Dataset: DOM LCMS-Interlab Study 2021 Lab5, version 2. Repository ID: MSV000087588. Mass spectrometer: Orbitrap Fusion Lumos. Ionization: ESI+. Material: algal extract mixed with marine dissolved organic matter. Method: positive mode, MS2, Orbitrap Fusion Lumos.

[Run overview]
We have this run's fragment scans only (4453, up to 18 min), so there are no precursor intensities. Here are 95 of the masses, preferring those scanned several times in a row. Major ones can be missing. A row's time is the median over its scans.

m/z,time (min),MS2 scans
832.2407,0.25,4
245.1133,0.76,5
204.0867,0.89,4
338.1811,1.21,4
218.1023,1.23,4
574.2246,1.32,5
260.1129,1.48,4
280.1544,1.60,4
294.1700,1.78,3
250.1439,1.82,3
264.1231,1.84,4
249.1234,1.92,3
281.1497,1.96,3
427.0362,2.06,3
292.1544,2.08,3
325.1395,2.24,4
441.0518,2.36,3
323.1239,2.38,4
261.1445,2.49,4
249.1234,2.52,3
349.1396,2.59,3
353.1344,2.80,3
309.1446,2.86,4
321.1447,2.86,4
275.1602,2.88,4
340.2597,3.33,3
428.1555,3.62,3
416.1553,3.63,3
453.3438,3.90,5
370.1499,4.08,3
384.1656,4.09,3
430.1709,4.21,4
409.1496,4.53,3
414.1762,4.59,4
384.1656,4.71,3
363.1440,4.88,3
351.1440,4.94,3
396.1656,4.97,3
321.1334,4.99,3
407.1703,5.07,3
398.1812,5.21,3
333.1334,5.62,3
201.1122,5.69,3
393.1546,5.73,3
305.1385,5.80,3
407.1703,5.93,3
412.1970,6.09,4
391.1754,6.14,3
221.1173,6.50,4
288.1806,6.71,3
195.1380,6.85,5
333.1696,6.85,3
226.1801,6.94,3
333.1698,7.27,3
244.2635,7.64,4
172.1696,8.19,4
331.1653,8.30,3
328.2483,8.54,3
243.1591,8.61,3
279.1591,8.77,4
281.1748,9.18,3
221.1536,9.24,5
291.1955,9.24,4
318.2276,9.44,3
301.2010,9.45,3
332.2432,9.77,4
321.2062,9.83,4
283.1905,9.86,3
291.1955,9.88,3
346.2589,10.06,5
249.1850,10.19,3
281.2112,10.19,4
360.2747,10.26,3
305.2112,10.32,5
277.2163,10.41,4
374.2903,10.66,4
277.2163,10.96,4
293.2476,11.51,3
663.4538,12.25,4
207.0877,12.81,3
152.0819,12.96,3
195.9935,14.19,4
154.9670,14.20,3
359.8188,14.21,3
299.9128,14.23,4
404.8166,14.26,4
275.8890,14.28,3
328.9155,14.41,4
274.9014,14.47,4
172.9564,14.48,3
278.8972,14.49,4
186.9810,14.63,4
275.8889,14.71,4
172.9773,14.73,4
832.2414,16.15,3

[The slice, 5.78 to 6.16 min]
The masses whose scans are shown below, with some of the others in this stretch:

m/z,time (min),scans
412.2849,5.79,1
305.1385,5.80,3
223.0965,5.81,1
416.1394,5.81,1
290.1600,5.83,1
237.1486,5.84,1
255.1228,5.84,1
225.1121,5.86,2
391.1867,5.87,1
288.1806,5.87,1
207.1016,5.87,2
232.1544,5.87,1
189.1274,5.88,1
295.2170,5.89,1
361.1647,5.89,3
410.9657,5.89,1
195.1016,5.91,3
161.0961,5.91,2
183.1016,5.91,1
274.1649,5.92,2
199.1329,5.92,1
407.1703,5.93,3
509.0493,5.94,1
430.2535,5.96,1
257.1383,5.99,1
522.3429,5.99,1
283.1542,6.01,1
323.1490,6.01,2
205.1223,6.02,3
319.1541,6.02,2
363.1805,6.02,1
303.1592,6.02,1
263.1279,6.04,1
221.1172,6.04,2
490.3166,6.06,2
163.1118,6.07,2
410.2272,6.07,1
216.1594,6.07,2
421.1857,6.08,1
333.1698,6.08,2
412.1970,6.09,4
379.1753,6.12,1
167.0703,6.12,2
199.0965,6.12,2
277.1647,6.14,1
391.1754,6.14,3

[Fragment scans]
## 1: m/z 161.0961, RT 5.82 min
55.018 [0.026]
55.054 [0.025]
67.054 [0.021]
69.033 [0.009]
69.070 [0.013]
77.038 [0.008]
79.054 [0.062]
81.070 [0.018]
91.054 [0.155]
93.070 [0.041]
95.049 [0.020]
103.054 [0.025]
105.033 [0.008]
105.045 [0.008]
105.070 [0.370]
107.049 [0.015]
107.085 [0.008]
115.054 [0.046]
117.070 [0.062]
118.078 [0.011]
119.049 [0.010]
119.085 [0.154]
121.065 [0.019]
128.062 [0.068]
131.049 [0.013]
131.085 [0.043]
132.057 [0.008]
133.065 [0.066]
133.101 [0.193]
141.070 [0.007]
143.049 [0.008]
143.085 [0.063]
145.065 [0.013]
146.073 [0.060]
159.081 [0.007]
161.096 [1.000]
Composition C11H13O+; not identified further. (p = 1.00).
Peak formulas, by exact mass:
161.096: C11H13O+ (precursor)
146.073: C10H10O+•
143.085: C11H11+ (H2O lost)
133.101: C10H13+ (CO lost)
133.065: C9H9O+ (C2H4 lost)
131.085: C10H11+ (CH2O lost)
128.062: C10H8+•
121.065: C8H9O+ (C3H4 lost)
119.085: C9H11+ (C2H2O lost)
117.070: C9H9+ (C2H4O lost)
115.054: C9H7+ (C2H6O lost)
107.049: C7H7O+ (C4H6 lost)
105.070: C8H9+ (C3H4O lost)
103.054: C8H7+ (C3H6O lost)
95.049: C6H7O+ (C5H6 lost)
93.070: C7H9+ (C4H4O lost)
91.054: C7H7+ (C4H6O lost)
81.070: C6H9+ (C5H4O lost)
79.054: C6H7+ (C5H6O lost)
67.054: C5H7+ (C6H6O lost)
55.054: C4H7+ (C7H6O lost)
55.018: C3H3O+ (C8H10 lost)

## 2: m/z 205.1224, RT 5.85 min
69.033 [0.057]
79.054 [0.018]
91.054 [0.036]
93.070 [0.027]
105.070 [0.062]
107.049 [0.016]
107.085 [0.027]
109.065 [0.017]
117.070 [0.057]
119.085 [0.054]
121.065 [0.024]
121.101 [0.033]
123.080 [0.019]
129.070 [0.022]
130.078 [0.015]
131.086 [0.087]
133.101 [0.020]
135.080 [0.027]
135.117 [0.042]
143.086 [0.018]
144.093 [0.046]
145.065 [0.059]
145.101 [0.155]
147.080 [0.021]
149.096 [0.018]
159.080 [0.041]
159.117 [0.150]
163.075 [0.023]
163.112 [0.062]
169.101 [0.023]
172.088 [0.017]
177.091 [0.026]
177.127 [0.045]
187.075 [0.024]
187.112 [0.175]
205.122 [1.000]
Composition C13H17O2+; not identified further. (p = 1.00).
Peak formulas, by exact mass:
205.122: C13H17O2+ (precursor)
187.112: C13H15O+ (H2O lost)
177.127: C12H17O+ (CO lost)
177.091: C11H13O2+ (C2H4 lost)
169.101: C13H13+ (2 H2O lost)
163.112: C11H15O+ (C2H2O lost)
163.075: C10H11O2+ (C3H6 lost)
159.117: C12H15+ (CH2O2 lost)
159.080: C11H11O+ (C2H6O lost)
149.096: C10H13O+ (C3H4O lost)
147.080: C10H11O+ (C3H6O lost)
145.101: C11H13+ (C2H4O2 lost)
145.065: C10H9O+ (C3H8O lost)
144.093: C11H12+•
143.086: C11H11+ (C2H6O2 lost)
135.117: C10H15+ (C3H2O2 lost)
135.080: C9H11O+ (C4H6O lost)
133.101: C10H13+ (C3H4O2 lost)
131.086: C10H11+ (C3H6O2 lost)
129.070: C10H9+ (C3H8O2 lost)
123.080: C8H11O+ (C5H6O lost)
121.101: C9H13+ (C4H4O2 lost)
121.065: C8H9O+ (C5H8O lost)
119.085: C9H11+ (C4H6O2 lost)
117.070: C9H9+ (C4H8O2 lost)
109.065: C7H9O+ (C6H8O lost)
107.085: C8H11+ (C5H6O2 lost)
107.049: C7H7O+ (C6H10O lost)
105.070: C8H9+ (C5H8O2 lost)
93.070: C7H9+ (C6H8O2 lost)
91.054: C7H7+ (C6H10O2 lost)
79.054: C6H7+ (C7H10O2 lost)
69.033: C4H5O+ (C9H12O lost)

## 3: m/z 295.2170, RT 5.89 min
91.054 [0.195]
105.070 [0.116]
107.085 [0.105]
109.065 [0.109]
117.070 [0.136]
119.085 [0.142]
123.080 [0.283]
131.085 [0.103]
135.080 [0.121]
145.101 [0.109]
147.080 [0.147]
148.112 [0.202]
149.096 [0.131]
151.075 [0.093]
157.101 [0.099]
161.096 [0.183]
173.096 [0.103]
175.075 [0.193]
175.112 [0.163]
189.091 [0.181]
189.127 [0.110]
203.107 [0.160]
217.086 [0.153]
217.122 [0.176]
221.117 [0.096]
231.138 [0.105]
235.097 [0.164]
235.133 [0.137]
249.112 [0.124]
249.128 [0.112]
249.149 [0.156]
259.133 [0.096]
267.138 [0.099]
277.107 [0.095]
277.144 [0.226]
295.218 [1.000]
Composition C20H27N2+; not identified further. A better scan would help confirm this.

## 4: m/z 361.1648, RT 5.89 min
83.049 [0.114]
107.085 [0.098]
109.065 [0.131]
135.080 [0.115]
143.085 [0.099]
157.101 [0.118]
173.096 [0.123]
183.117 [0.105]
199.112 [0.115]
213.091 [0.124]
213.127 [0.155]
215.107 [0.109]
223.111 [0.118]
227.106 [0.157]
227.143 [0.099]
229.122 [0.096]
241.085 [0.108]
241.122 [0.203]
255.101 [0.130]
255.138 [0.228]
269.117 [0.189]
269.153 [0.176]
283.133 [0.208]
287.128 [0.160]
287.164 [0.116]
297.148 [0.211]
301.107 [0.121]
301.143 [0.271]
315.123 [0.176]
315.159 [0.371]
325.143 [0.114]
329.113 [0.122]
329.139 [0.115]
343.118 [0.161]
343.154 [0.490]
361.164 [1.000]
Composition C20H25O6+; not identified further. (p = 1.00).
Peak formulas, by exact mass:
361.164: C20H25O6+ (precursor)
343.154: C20H23O5+ (H2O lost)
329.139: C19H21O5+ (CH4O lost)
325.143: C20H21O4+ (2 H2O lost)
315.159: C19H23O4+ (CH2O2 lost)
315.123: C18H19O5+ (C2H6O lost)
301.143: C18H21O4+ (C2H4O2 lost)
301.107: C17H17O5+ (C3H8O lost)
297.148: C19H21O3+ (CH2O2 + H2O lost)
287.164: C18H23O3+ (C2H2O3 lost)
287.128: C17H19O4+ (C3H6O2 lost)
283.133: C18H19O3+ (C2H6O3 lost)
269.153: C18H21O2+ (C2H4O4 lost)
269.117: C17H17O3+ (C3H8O3 lost)
255.138: C17H19O2+ (C3H6O4 lost)
255.101: C16H15O3+ (C4H10O3 lost)
241.122: C16H17O2+ (C4H8O4 lost)
241.085: C15H13O3+ (C5H12O3 lost)
229.122: C15H17O2+ (C5H8O4 lost)
227.143: C16H19O+ (C4H6O5 lost)
227.106: C15H15O2+ (C5H10O4 lost)
223.111: C16H15O+ (C4H10O5 lost)
215.107: C14H15O2+ (C6H10O4 lost)
213.127: C15H17O+ (C5H8O5 lost)
213.091: C14H13O2+ (C6H12O4 lost)
199.112: C14H15O+ (C6H10O5 lost)
183.117: C14H15+ (C6H10O6 lost)
173.096: C12H13O+ (C8H12O5 lost)
157.101: C12H13+
143.085: C11H11+
135.080: C9H11O+
109.065: C7H9O+
107.085: C8H11+
83.049: C5H7O+

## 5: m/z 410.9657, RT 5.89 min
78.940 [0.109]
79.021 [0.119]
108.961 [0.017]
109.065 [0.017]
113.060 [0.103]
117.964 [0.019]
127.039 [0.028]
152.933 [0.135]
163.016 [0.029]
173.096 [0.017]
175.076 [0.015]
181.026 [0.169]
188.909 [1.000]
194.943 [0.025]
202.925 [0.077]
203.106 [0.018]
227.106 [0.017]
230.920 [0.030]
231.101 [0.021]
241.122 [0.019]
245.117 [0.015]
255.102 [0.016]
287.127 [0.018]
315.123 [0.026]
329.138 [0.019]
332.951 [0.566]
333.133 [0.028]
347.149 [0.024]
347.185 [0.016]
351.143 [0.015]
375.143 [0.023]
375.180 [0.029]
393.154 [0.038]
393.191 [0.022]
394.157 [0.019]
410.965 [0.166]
Reads as inorganic or metal-containing ion. (p = 0.80)

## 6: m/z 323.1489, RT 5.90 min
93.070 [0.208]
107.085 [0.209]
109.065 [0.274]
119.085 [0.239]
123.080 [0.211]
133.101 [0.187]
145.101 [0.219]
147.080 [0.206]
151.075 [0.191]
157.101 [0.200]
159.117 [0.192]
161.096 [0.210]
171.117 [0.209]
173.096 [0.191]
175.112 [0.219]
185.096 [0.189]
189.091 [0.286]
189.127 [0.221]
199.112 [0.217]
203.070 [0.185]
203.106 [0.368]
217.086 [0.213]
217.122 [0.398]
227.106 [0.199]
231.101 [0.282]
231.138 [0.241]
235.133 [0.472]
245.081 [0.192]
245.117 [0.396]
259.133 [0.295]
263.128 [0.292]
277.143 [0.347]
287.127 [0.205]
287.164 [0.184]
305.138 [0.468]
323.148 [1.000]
Likely formula C17H22O6 ([M+H]+, ion C17H23O6+). (p = 0.87).
Peak formulas, by exact mass:
323.148: C17H23O6+ (precursor)
305.138: C17H21O5+ (H2O lost)
287.127: C17H19O4+ (2 H2O lost)
277.143: C16H21O4+ (CH2O2 lost)
263.128: C15H19O4+ (C2H4O2 lost)
259.133: C16H19O3+ (CH2O2 + H2O lost)
245.117: C15H17O3+ (C2H6O3 lost)
245.081: C14H13O4+
235.133: C14H19O3+ (C3H4O3 lost)
231.138: C15H19O2+ (C2H4O4 lost)
231.101: C14H15O3+ (C3H8O3 lost)
227.106: C15H15O2+
217.122: C14H17O2+ (C3H6O4 lost)
217.086: C13H13O3+ (C4H10O3 lost)
203.106: C13H15O2+ (C4H8O4 lost)
203.070: C12H11O3+ (C5H12O3 lost)
199.112: C14H15O+ (C3H8O5 lost)
189.127: C13H17O+ (C4H6O5 lost)
189.091: C12H13O2+ (C5H10O4 lost)
185.096: C13H13O+ (C4H10O5 lost)
175.112: C12H15O+ (C5H8O5 lost)
173.096: C12H13O+ (C5H10O5 lost)
171.117: C13H15+ (C4H8O6 lost)
161.096: C11H13O+ (C6H10O5 lost)
159.117: C12H15+ (C5H8O6 lost)
157.101: C12H13+ (C5H10O6 lost)
151.075: C9H11O2+ (C8H12O4 lost)
147.080: C10H11O+ (C7H12O5 lost)
145.101: C11H13+ (C6H10O6 lost)
133.101: C10H13+ (C7H10O6 lost)
123.080: C8H11O+
119.085: C9H11+
109.065: C7H9O+
107.085: C8H11+
93.070: C7H9+

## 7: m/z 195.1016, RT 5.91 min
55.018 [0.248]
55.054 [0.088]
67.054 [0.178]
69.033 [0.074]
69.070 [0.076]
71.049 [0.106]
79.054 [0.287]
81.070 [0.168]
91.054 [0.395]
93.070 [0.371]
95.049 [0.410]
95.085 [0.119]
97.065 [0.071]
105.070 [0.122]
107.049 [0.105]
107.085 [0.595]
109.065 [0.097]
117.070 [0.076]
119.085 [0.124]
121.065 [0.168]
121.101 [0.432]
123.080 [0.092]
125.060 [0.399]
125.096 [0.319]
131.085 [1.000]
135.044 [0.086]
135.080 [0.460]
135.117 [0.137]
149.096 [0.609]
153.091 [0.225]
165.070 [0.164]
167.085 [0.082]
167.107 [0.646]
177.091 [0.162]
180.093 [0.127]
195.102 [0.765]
Composition C11H15O3+; not identified further. (p = 1.00).
Peak formulas, by exact mass:
195.102: C11H15O3+ (precursor)
177.091: C11H13O2+ (H2O lost)
167.107: C10H15O2+ (CO lost)
153.091: C9H13O2+ (C2H2O lost)
149.096: C10H13O+ (CH2O2 lost)
135.080: C9H11O+ (C2H4O2 lost)
135.044: C8H7O2+ (C3H8O lost)
131.085: C10H11+ (CH2O2 + H2O lost)
125.096: C8H13O+ (C3H2O2 lost)
125.060: C7H9O2+ (C4H6O lost)
123.080: C8H11O+ (C3H4O2 lost)
121.101: C9H13+ (C2H2O3 lost)
121.065: C8H9O+ (C3H6O2 lost)
119.085: C9H11+ (C2H4O3 lost)
117.070: C9H9+ (C2H6O3 lost)
109.065: C7H9O+ (C4H6O2 lost)
107.085: C8H11+ (C3H4O3 lost)
107.049: C7H7O+ (C4H8O2 lost)
105.070: C8H9+ (C3H6O3 lost)
97.065: C6H9O+ (C5H6O2 lost)
95.085: C7H11+ (C4H4O3 lost)
95.049: C6H7O+ (C5H8O2 lost)
93.070: C7H9+ (C4H6O3 lost)
91.054: C7H7+ (C4H8O3 lost)
81.070: C6H9+ (C5H6O3 lost)
79.054: C6H7+ (C5H8O3 lost)
71.049: C4H7O+ (C7H8O2 lost)
69.070: C5H9+ (C6H6O3 lost)
69.033: C4H5O+ (C7H10O2 lost)
67.054: C5H7+ (C6H8O3 lost)
55.054: C4H7+ (C7H8O3 lost)
55.018: C3H3O+ (C8H12O2 lost)

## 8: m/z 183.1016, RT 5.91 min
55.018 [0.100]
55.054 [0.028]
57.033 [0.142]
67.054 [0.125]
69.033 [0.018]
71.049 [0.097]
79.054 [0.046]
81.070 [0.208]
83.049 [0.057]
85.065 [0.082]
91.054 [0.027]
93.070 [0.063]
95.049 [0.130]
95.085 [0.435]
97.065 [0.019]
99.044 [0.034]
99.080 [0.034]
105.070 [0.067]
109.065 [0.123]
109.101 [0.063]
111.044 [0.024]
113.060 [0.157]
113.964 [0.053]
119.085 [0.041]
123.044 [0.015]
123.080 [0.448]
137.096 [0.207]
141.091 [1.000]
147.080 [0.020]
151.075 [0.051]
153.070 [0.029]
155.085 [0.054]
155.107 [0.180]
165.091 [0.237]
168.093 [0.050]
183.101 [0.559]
Composition C10H15O3+; not identified further. (p = 1.00).
Peak formulas, by exact mass:
183.101: C10H15O3+ (precursor)
165.091: C10H13O2+ (H2O lost)
155.107: C9H15O2+ (CO lost)
151.075: C9H11O2+ (CH4O lost)
141.091: C8H13O2+ (C2H2O lost)
137.096: C9H13O+ (CH2O2 lost)
123.080: C8H11O+ (C2H4O2 lost)
119.085: C9H11+ (CH2O2 + H2O lost)
113.060: C6H9O2+ (C4H6O lost)
109.101: C8H13+ (C2H2O3 lost)
109.065: C7H9O+ (C3H6O2 lost)
105.070: C8H9+ (C2H6O3 lost)
95.085: C7H11+ (C3H4O3 lost)
95.049: C6H7O+ (C4H8O2 lost)
93.070: C7H9+ (C3H6O3 lost)
85.065: C5H9O+ (C5H6O2 lost)
83.049: C5H7O+ (C5H8O2 lost)
81.070: C6H9+ (C4H6O3 lost)
79.054: C6H7+ (C4H8O3 lost)
71.049: C4H7O+ (C6H8O2 lost)
67.054: C5H7+ (C5H8O3 lost)
57.033: C3H5O+ (C7H10O2 lost)
55.018: C3H3O+ (C7H12O2 lost)

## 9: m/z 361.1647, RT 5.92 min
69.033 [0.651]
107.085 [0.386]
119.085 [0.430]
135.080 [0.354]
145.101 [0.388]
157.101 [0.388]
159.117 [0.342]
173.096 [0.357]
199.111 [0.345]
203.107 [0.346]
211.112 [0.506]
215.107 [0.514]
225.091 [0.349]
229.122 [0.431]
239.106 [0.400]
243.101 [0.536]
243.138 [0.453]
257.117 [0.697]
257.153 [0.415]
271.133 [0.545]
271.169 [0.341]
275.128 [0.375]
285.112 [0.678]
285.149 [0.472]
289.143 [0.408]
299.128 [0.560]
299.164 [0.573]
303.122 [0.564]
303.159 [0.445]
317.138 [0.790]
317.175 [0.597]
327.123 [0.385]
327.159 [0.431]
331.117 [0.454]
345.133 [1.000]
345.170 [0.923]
Composition C20H25O6+; not identified further. (p = 0.99).
Peak formulas, by exact mass:
345.133: C19H21O6+ (CH4 lost)
331.117: C18H19O6+ (C2H6 lost)
327.123: C19H19O5+
317.175: C19H25O4+ (CO2 lost)
317.138: C18H21O5+ (C2H4O lost)
303.159: C18H23O4+ (C2H2O2 lost)
303.122: C17H19O5+ (C3H6O lost)
299.164: C19H23O3+ (CH2O3 lost)
299.128: C18H19O4+ (C2H6O2 lost)
289.143: C17H21O4+ (C3H4O2 lost)
285.149: C18H21O3+ (C2H4O3 lost)
285.112: C17H17O4+ (C3H8O2 lost)
275.128: C16H19O4+ (C4H6O2 lost)
271.169: C18H23O2+ (C2H2O4 lost)
271.133: C17H19O3+ (C3H6O3 lost)
257.153: C17H21O2+ (C3H4O4 lost)
257.117: C16H17O3+ (C4H8O3 lost)
243.138: C16H19O2+ (C4H6O4 lost)
243.101: C15H15O3+ (C5H10O3 lost)
239.106: C16H15O2+ (C4H10O4 lost)
229.122: C15H17O2+ (C5H8O4 lost)
225.091: C15H13O2+ (C5H12O4 lost)
215.107: C14H15O2+ (C6H10O4 lost)
211.112: C15H15O+ (C5H10O5 lost)
203.107: C13H15O2+ (C7H10O4 lost)
199.111: C14H15O+ (C6H10O5 lost)
173.096: C12H13O+ (C8H12O5 lost)
159.117: C12H15+
157.101: C12H13+
145.101: C11H13+
135.080: C9H11O+
119.085: C9H11+
107.085: C8H11+
69.033: C4H5O+

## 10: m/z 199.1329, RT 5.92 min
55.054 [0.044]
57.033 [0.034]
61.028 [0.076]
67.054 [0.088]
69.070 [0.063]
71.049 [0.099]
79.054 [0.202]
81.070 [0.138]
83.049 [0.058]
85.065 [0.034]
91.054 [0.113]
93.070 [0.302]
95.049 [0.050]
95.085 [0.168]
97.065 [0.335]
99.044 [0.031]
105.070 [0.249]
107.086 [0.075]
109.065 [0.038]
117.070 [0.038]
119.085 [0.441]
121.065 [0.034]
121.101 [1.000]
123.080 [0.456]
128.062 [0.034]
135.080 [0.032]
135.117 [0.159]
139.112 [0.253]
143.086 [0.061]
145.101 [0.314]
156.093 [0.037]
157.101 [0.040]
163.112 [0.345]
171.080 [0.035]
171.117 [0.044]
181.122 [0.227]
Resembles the [M+H]+ spectrum of 3-hydroxy-8-undecenoic acid (CCC=CCCCCC(O)CC(=O)O, m/z 201.1485); the precursor differs by -H2. Formula C11H18O3, [M+H]+. The link is tentative.
Peak formulas, by exact mass:
181.122: C11H17O2+ (H2O lost)
163.112: C11H15O+ (2 H2O lost)
145.101: C11H13+ (3 H2O lost)
139.112: C9H15O+ (C2H4O2 lost)
135.117: C10H15+ (CH2O2 + H2O lost)
123.080: C8H11O+ (C3H8O2 lost)
121.101: C9H13+ (C2H6O3 lost)
121.065: C8H9O+
119.085: C9H11+
117.070: C9H9+
109.065: C7H9O+ (C4H10O2 lost)
107.086: C8H11+ (C3H8O3 lost)
105.070: C8H9+
97.065: C6H9O+ (C5H10O2 lost)
95.085: C7H11+ (C4H8O3 lost)
95.049: C6H7O+ (C5H12O2 lost)
93.070: C7H9+ (C4H10O3 lost)
91.054: C7H7+
85.065: C5H9O+ (C6H10O2 lost)
83.049: C5H7O+ (C6H12O2 lost)
81.070: C6H9+ (C5H10O3 lost)
79.054: C6H7+ (C5H12O3 lost)
71.049: C4H7O+ (C7H12O2 lost)
69.070: C5H9+ (C6H10O3 lost)
67.054: C5H7+ (C6H12O3 lost)
57.033: C3H5O+ (C8H14O2 lost)
55.054: C4H7+ (C7H12O3 lost)

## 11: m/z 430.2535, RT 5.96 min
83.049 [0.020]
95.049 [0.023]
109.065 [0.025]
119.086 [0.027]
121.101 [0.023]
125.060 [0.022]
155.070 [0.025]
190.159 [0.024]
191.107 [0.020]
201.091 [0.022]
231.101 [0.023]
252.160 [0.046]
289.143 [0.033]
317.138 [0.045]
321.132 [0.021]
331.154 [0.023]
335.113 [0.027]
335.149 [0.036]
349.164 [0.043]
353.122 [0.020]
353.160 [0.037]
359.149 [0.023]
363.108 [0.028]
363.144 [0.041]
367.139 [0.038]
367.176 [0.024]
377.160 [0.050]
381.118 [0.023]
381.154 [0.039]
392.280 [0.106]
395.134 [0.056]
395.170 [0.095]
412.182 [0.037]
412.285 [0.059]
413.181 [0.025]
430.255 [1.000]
Small ions: 155.070 C8H11O3+, 125.060 C7H9O2+, 121.101 C9H13+, 119.086 C9H11+, 109.065 C7H9O+, 95.049 C6H7O+, 83.049 C5H7O+.

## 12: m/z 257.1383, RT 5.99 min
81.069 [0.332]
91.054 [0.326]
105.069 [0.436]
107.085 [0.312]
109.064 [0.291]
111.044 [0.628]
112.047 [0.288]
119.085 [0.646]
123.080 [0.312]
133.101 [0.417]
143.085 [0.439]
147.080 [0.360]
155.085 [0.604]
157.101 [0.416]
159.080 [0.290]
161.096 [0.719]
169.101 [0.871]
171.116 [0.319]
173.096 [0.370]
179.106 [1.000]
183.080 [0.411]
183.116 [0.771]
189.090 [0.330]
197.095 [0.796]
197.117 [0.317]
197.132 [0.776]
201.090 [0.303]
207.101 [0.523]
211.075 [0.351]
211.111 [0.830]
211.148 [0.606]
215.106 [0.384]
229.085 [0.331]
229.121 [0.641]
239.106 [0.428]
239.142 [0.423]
Likely formula C13H20O5 ([M+H]+, ion C13H21O5+). (p = 0.74).
Peak formulas, by exact mass:
207.101: C12H15O3+
197.117: C11H17O3+ (C2H4O2 lost)
189.090: C12H13O2+
179.106: C11H15O2+ (C2H6O3 lost)
173.096: C12H13O+
161.096: C11H13O+
159.080: C11H11O+
157.101: C12H13+
155.085: C12H11+
147.080: C10H11O+
143.085: C11H11+
133.101: C10H13+ (C3H8O5 lost)
123.080: C8H11O+ (C5H10O4 lost)
119.085: C9H11+ (C4H10O5 lost)
111.044: C6H7O2+ (C7H14O3 lost)
109.064: C7H9O+ (C6H12O4 lost)
107.085: C8H11+ (C5H10O5 lost)
105.069: C8H9+ (C5H12O5 lost)
91.054: C7H7+ (C6H14O5 lost)
81.069: C6H9+ (C7H12O5 lost)

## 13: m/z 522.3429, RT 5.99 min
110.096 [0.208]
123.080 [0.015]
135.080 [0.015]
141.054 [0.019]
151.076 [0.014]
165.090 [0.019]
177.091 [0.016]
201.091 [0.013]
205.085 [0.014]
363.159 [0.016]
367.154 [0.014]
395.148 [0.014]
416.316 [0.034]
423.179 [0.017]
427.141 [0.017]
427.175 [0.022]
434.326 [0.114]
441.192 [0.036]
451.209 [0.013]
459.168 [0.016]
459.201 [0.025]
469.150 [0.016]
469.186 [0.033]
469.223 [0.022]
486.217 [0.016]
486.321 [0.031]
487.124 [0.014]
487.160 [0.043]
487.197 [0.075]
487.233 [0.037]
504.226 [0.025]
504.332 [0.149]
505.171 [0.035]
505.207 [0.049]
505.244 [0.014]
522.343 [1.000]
Precursor loses H2O to 504.332, 2 H2O to 486.321. Candidate ion formulas, none certain: C29H48NO7+, score 0.89. Top candidate: [M+H]+ of C29H47NO7. Under C29H48NO7+: fragments: 504.332 C29H46NO6+, 486.321 C29H44NO5+, 434.326 C26H44NO4+, 416.316 C26H42NO3+, 205.085 C12H13O3+, 201.091 C13H13O2+, 177.091 C11H13O2+, 165.090 C10H13O2+, 151.076 C9H11O2+, 141.054 C7H9O3+, 135.080 C9H11O+, 123.080 C8H11O+, 110.096 C7H12N+.

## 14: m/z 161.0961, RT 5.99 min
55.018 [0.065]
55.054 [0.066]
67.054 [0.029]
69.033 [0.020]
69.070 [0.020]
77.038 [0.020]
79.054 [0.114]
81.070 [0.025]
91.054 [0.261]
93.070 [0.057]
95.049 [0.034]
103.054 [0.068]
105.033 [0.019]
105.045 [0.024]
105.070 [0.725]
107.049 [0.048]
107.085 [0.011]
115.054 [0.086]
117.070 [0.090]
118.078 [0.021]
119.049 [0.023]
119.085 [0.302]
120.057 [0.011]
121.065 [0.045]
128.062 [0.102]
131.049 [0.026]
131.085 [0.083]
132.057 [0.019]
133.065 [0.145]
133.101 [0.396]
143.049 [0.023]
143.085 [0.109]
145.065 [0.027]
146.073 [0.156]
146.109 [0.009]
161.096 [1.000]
Composition C11H13O+; not identified further. (p = 1.00).
Peak formulas, by exact mass:
161.096: C11H13O+ (precursor)
146.073: C10H10O+•
143.085: C11H11+ (H2O lost)
133.101: C10H13+ (CO lost)
133.065: C9H9O+ (C2H4 lost)
131.085: C10H11+ (CH2O lost)
128.062: C10H8+•
121.065: C8H9O+ (C3H4 lost)
119.085: C9H11+ (C2H2O lost)
117.070: C9H9+ (C2H4O lost)
115.054: C9H7+ (C2H6O lost)
107.049: C7H7O+ (C4H6 lost)
105.070: C8H9+ (C3H4O lost)
103.054: C8H7+ (C3H6O lost)
95.049: C6H7O+ (C5H6 lost)
93.070: C7H9+ (C4H4O lost)
91.054: C7H7+ (C4H6O lost)
79.054: C6H7+ (C5H6O lost)
55.054: C4H7+ (C7H6O lost)
55.018: C3H3O+ (C8H10 lost)

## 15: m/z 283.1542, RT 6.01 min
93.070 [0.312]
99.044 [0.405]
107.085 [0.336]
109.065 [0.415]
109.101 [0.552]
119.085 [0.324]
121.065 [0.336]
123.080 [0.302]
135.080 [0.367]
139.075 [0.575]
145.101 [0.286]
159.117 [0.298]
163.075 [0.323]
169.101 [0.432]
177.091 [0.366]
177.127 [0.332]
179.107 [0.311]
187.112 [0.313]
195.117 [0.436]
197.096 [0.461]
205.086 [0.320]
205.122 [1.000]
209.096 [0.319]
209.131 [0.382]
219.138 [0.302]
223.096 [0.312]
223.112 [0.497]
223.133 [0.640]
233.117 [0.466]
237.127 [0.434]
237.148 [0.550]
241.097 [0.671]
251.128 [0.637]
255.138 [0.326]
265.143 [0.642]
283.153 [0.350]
Likely formula C15H22O5 ([M+H]+, ion C15H23O5+). (p = 0.85).
Peak formulas, by exact mass:
283.153: C15H23O5+ (precursor)
265.143: C15H21O4+ (H2O lost)
251.128: C14H19O4+ (CH4O lost)
237.148: C14H21O3+ (CH2O2 lost)
233.117: C14H17O3+
223.133: C13H19O3+ (C2H4O2 lost)
223.096: C12H15O4+ (C3H8O lost)
219.138: C14H19O2+ (CH2O2 + H2O lost)
205.122: C13H17O2+ (C2H6O3 lost)
205.086: C12H13O3+
197.096: C14H13O+
187.112: C13H15O+
179.107: C11H15O2+ (C4H8O3 lost)
177.127: C12H17O+ (C3H6O4 lost)
177.091: C11H13O2+ (C4H10O3 lost)
169.101: C13H13+
163.075: C10H11O2+ (C5H12O3 lost)
159.117: C12H15+ (C3H8O5 lost)
145.101: C11H13+ (C4H10O5 lost)
139.075: C8H11O2+ (C7H12O3 lost)
135.080: C9H11O+ (C6H12O4 lost)
123.080: C8H11O+ (C7H12O4 lost)
121.065: C8H9O+ (C7H14O4 lost)
119.085: C9H11+ (C6H12O5 lost)
109.101: C8H13+ (C7H10O5 lost)
109.065: C7H9O+ (C8H14O4 lost)
107.085: C8H11+ (C7H12O5 lost)
99.044: C5H7O2+ (C10H16O3 lost)
93.070: C7H9+ (C8H14O5 lost)
Candidates for C15H22O5 [M+H]+, with the chance of each:
artemisinin, CC1CCC2C(C)C(=O)OC3OC4(C)CCC1C32OO4: 44%
CC1CCC2CC(=O)OC3(C)OC4(C)CCC1C23OO4: 6%
CCC1C(=O)OC2OC3(C)CCC4CCCC1C42OO3: 5%
3,4-dimethyl-5-carboxypropyl-2-furanpentanoic acid, Cc1c(CCCCC(=O)O)oc(CCCC(=O)O)c1C: 4%
Mitibetaimol E, CC1(C)C=CC(=O)C2(C)OC2C(O)CC2(C)OC2C1O: 3%
none of these: 38%

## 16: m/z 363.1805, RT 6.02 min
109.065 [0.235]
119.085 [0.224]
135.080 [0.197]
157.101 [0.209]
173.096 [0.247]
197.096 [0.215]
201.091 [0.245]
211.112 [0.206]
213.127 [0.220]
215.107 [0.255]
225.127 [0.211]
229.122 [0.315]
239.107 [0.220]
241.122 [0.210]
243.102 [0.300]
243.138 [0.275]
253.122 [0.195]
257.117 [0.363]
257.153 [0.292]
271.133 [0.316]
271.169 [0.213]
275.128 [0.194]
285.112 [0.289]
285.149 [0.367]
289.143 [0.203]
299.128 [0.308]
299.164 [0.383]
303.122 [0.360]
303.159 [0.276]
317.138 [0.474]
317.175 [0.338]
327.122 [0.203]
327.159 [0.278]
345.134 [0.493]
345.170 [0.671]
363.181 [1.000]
Likely formula C20H26O6 ([M+H]+, ion C20H27O6+). (p = 0.88).
Peak formulas, by exact mass:
363.181: C20H27O6+ (precursor)
345.170: C20H25O5+ (H2O lost)
327.159: C20H23O4+ (2 H2O lost)
317.175: C19H25O4+ (CH2O2 lost)
317.138: C18H21O5+ (C2H6O lost)
303.159: C18H23O4+ (C2H4O2 lost)
303.122: C17H19O5+ (C3H8O lost)
299.164: C19H23O3+ (CH2O2 + H2O lost)
299.128: C18H19O4+
289.143: C17H21O4+ (C3H6O2 lost)
285.149: C18H21O3+ (C2H6O3 lost)
285.112: C17H17O4+
275.128: C16H19O4+ (C4H8O2 lost)
271.169: C18H23O2+ (C2H4O4 lost)
271.133: C17H19O3+ (C3H8O3 lost)
257.153: C17H21O2+ (C3H6O4 lost)
257.117: C16H17O3+ (C4H10O3 lost)
253.122: C17H17O2+
243.138: C16H19O2+ (C4H8O4 lost)
243.102: C15H15O3+ (C5H12O3 lost)
241.122: C16H17O2+ (C4H10O4 lost)
229.122: C15H17O2+ (C5H10O4 lost)
225.127: C16H17O+ (C4H10O5 lost)
215.107: C14H15O2+ (C6H12O4 lost)
213.127: C15H17O+ (C5H10O5 lost)
211.112: C15H15O+ (C5H12O5 lost)
201.091: C13H13O2+ (C7H14O4 lost)
197.096: C14H13O+ (C6H14O5 lost)
173.096: C12H13O+ (C8H14O5 lost)
157.101: C12H13+
135.080: C9H11O+
119.085: C9H11+
109.065: C7H9O+

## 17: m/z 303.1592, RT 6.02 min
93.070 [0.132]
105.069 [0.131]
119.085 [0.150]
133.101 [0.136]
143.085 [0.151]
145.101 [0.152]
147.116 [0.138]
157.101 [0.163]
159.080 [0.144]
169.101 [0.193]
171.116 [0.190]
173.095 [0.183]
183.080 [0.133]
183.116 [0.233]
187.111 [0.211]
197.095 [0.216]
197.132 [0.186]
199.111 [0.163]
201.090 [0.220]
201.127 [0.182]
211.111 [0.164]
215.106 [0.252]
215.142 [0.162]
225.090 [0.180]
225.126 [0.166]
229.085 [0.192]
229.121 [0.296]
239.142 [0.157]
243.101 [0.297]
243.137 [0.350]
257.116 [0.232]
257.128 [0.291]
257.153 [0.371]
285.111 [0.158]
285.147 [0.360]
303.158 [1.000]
Composition C18H23O4+; not identified further. (p = 0.99).
Peak formulas, by exact mass:
303.158: C18H23O4+ (precursor)
285.147: C18H21O3+ (H2O lost)
257.153: C17H21O2+ (CH2O2 lost)
257.116: C16H17O3+ (C2H6O lost)
243.137: C16H19O2+ (C2H4O2 lost)
243.101: C15H15O3+ (C3H8O lost)
239.142: C17H19O+ (CH2O2 + H2O lost)
229.121: C15H17O2+ (C3H6O2 lost)
229.085: C14H13O3+ (C4H10O lost)
225.126: C16H17O+ (C2H6O3 lost)
225.090: C15H13O2+
215.142: C15H19O+ (C3H4O3 lost)
215.106: C14H15O2+ (C4H8O2 lost)
211.111: C15H15O+ (C3H8O3 lost)
201.127: C14H17O+ (C4H6O3 lost)
201.090: C13H13O2+ (C5H10O2 lost)
199.111: C14H15O+ (C4H8O3 lost)
197.132: C15H17+ (C3H6O4 lost)
197.095: C14H13O+ (C4H10O3 lost)
187.111: C13H15O+ (C5H8O3 lost)
183.116: C14H15+ (C4H8O4 lost)
183.080: C13H11O+ (C5H12O3 lost)
173.095: C12H13O+ (C6H10O3 lost)
171.116: C13H15+ (C5H8O4 lost)
169.101: C13H13+ (C5H10O4 lost)
159.080: C11H11O+ (C7H12O3 lost)
157.101: C12H13+ (C6H10O4 lost)
147.116: C11H15+ (C7H8O4 lost)
145.101: C11H13+ (C7H10O4 lost)
143.085: C11H11+ (C7H12O4 lost)
133.101: C10H13+ (C8H10O4 lost)
119.085: C9H11+ (C9H12O4 lost)
105.069: C8H9+ (C10H14O4 lost)
93.070: C7H9+

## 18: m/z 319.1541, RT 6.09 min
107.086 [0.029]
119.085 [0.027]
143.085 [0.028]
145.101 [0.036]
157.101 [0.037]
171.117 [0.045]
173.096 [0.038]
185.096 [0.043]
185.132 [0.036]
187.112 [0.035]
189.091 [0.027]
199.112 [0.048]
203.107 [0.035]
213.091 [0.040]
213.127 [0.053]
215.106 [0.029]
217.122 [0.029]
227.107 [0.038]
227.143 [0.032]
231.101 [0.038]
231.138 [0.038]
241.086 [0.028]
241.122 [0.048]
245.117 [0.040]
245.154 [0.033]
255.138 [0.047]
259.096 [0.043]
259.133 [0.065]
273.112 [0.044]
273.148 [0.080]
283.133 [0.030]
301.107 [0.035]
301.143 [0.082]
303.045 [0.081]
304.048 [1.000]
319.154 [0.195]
Composition C18H23O5+; not identified further.

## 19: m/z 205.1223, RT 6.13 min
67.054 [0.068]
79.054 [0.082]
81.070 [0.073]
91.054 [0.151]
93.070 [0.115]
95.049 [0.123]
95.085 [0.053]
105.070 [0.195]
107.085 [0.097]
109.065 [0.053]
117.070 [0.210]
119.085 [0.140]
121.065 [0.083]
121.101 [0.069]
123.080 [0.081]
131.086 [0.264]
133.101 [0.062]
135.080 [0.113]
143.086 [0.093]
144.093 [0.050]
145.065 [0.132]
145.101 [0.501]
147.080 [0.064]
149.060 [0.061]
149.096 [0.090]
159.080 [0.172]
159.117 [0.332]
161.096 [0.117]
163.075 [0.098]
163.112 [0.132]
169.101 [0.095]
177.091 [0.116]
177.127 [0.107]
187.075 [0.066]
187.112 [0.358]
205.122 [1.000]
Composition C13H17O2+; not identified further. (p = 1.00).
Peak formulas, by exact mass:
205.122: C13H17O2+ (precursor)
187.112: C13H15O+ (H2O lost)
177.127: C12H17O+ (CO lost)
177.091: C11H13O2+ (C2H4 lost)
169.101: C13H13+ (2 H2O lost)
163.112: C11H15O+ (C2H2O lost)
163.075: C10H11O2+ (C3H6 lost)
161.096: C11H13O+ (C2H4O lost)
159.117: C12H15+ (CH2O2 lost)
159.080: C11H11O+ (C2H6O lost)
149.096: C10H13O+ (C3H4O lost)
149.060: C9H9O2+ (C4H8 lost)
147.080: C10H11O+ (C3H6O lost)
145.101: C11H13+ (C2H4O2 lost)
145.065: C10H9O+ (C3H8O lost)
143.086: C11H11+ (C2H6O2 lost)
135.080: C9H11O+ (C4H6O lost)
133.101: C10H13+ (C3H4O2 lost)
131.086: C10H11+ (C3H6O2 lost)
123.080: C8H11O+ (C5H6O lost)
121.101: C9H13+ (C4H4O2 lost)
121.065: C8H9O+ (C5H8O lost)
119.085: C9H11+ (C4H6O2 lost)
117.070: C9H9+ (C4H8O2 lost)
109.065: C7H9O+ (C6H8O lost)
107.085: C8H11+ (C5H6O2 lost)
105.070: C8H9+ (C5H8O2 lost)
95.085: C7H11+ (C6H6O2 lost)
95.049: C6H7O+ (C7H10O lost)
93.070: C7H9+ (C6H8O2 lost)
91.054: C7H7+ (C6H10O2 lost)
81.070: C6H9+ (C7H8O2 lost)
79.054: C6H7+ (C7H10O2 lost)
67.054: C5H7+ (C8H10O2 lost)

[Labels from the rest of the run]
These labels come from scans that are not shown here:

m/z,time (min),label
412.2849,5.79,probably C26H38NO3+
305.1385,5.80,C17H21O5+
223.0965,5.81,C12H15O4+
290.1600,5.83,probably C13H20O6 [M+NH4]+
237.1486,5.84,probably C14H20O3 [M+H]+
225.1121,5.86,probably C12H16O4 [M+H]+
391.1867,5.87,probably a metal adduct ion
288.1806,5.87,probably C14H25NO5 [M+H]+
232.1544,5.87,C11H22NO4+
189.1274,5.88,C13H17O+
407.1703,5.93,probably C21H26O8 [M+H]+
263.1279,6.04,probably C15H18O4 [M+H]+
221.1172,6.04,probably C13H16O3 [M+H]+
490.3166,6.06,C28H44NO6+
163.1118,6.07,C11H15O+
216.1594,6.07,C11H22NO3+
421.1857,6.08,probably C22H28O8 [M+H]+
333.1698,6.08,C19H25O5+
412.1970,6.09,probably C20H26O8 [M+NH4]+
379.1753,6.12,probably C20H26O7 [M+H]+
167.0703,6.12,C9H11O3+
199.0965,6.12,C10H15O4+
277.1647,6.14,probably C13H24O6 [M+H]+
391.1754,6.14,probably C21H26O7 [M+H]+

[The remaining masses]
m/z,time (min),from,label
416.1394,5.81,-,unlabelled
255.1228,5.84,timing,probably [M+H-H2O]+ of the molecule that gives 290.1600 (C13H20O6)
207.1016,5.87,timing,probably [M+H-H2O]+ of the molecule that gives 225.1121 (C12H16O4)
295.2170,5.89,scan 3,probably C20H27N2+
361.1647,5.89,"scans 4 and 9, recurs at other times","C20H25O6+ (perhaps background, or a peak's tail)"
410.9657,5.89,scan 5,probably an inorganic or metal-containing ion
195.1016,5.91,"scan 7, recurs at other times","C11H15O3+ (perhaps background, or a peak's tail)"
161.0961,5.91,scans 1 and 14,C11H13O+
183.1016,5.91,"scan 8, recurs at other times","C10H15O3+ (perhaps background, or a peak's tail)"
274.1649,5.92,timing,probably [M+NH4]+ of the molecule that gives 257.1383 (C13H20O5)
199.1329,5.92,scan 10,probably C11H18O3 [M+H]+
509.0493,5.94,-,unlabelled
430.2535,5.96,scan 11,unlabelled
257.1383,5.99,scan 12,probably C13H20O5 [M+H]+
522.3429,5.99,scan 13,unlabelled
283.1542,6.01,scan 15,probably C15H22O5 [M+H]+
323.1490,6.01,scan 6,probably C17H22O6 [M+H]+
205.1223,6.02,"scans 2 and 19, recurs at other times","C13H17O2+ (perhaps background, or a peak's tail)"
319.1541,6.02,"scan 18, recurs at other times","probably C18H23O5+ (perhaps background, or a peak's tail)"
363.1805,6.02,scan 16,probably C20H26O6 [M+H]+
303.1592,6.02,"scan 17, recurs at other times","C18H23O4+ (perhaps background, or a peak's tail)"
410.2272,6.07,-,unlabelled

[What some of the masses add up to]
- At 5.83 min, 2 masses probably come from one molecule, C13H20O6: 290.1600 [M+NH4]+ and 255.1228 [M+H-H2O]+.
- At 5.86 min, 2 masses probably come from one molecule, C12H16O4: 225.1121 [M+H]+ and 207.1016 [M+H-H2O]+.
- At 5.99 min, 2 masses probably come from one molecule, C13H20O5: 257.1383 [M+H]+ and 274.1649 [M+NH4]+.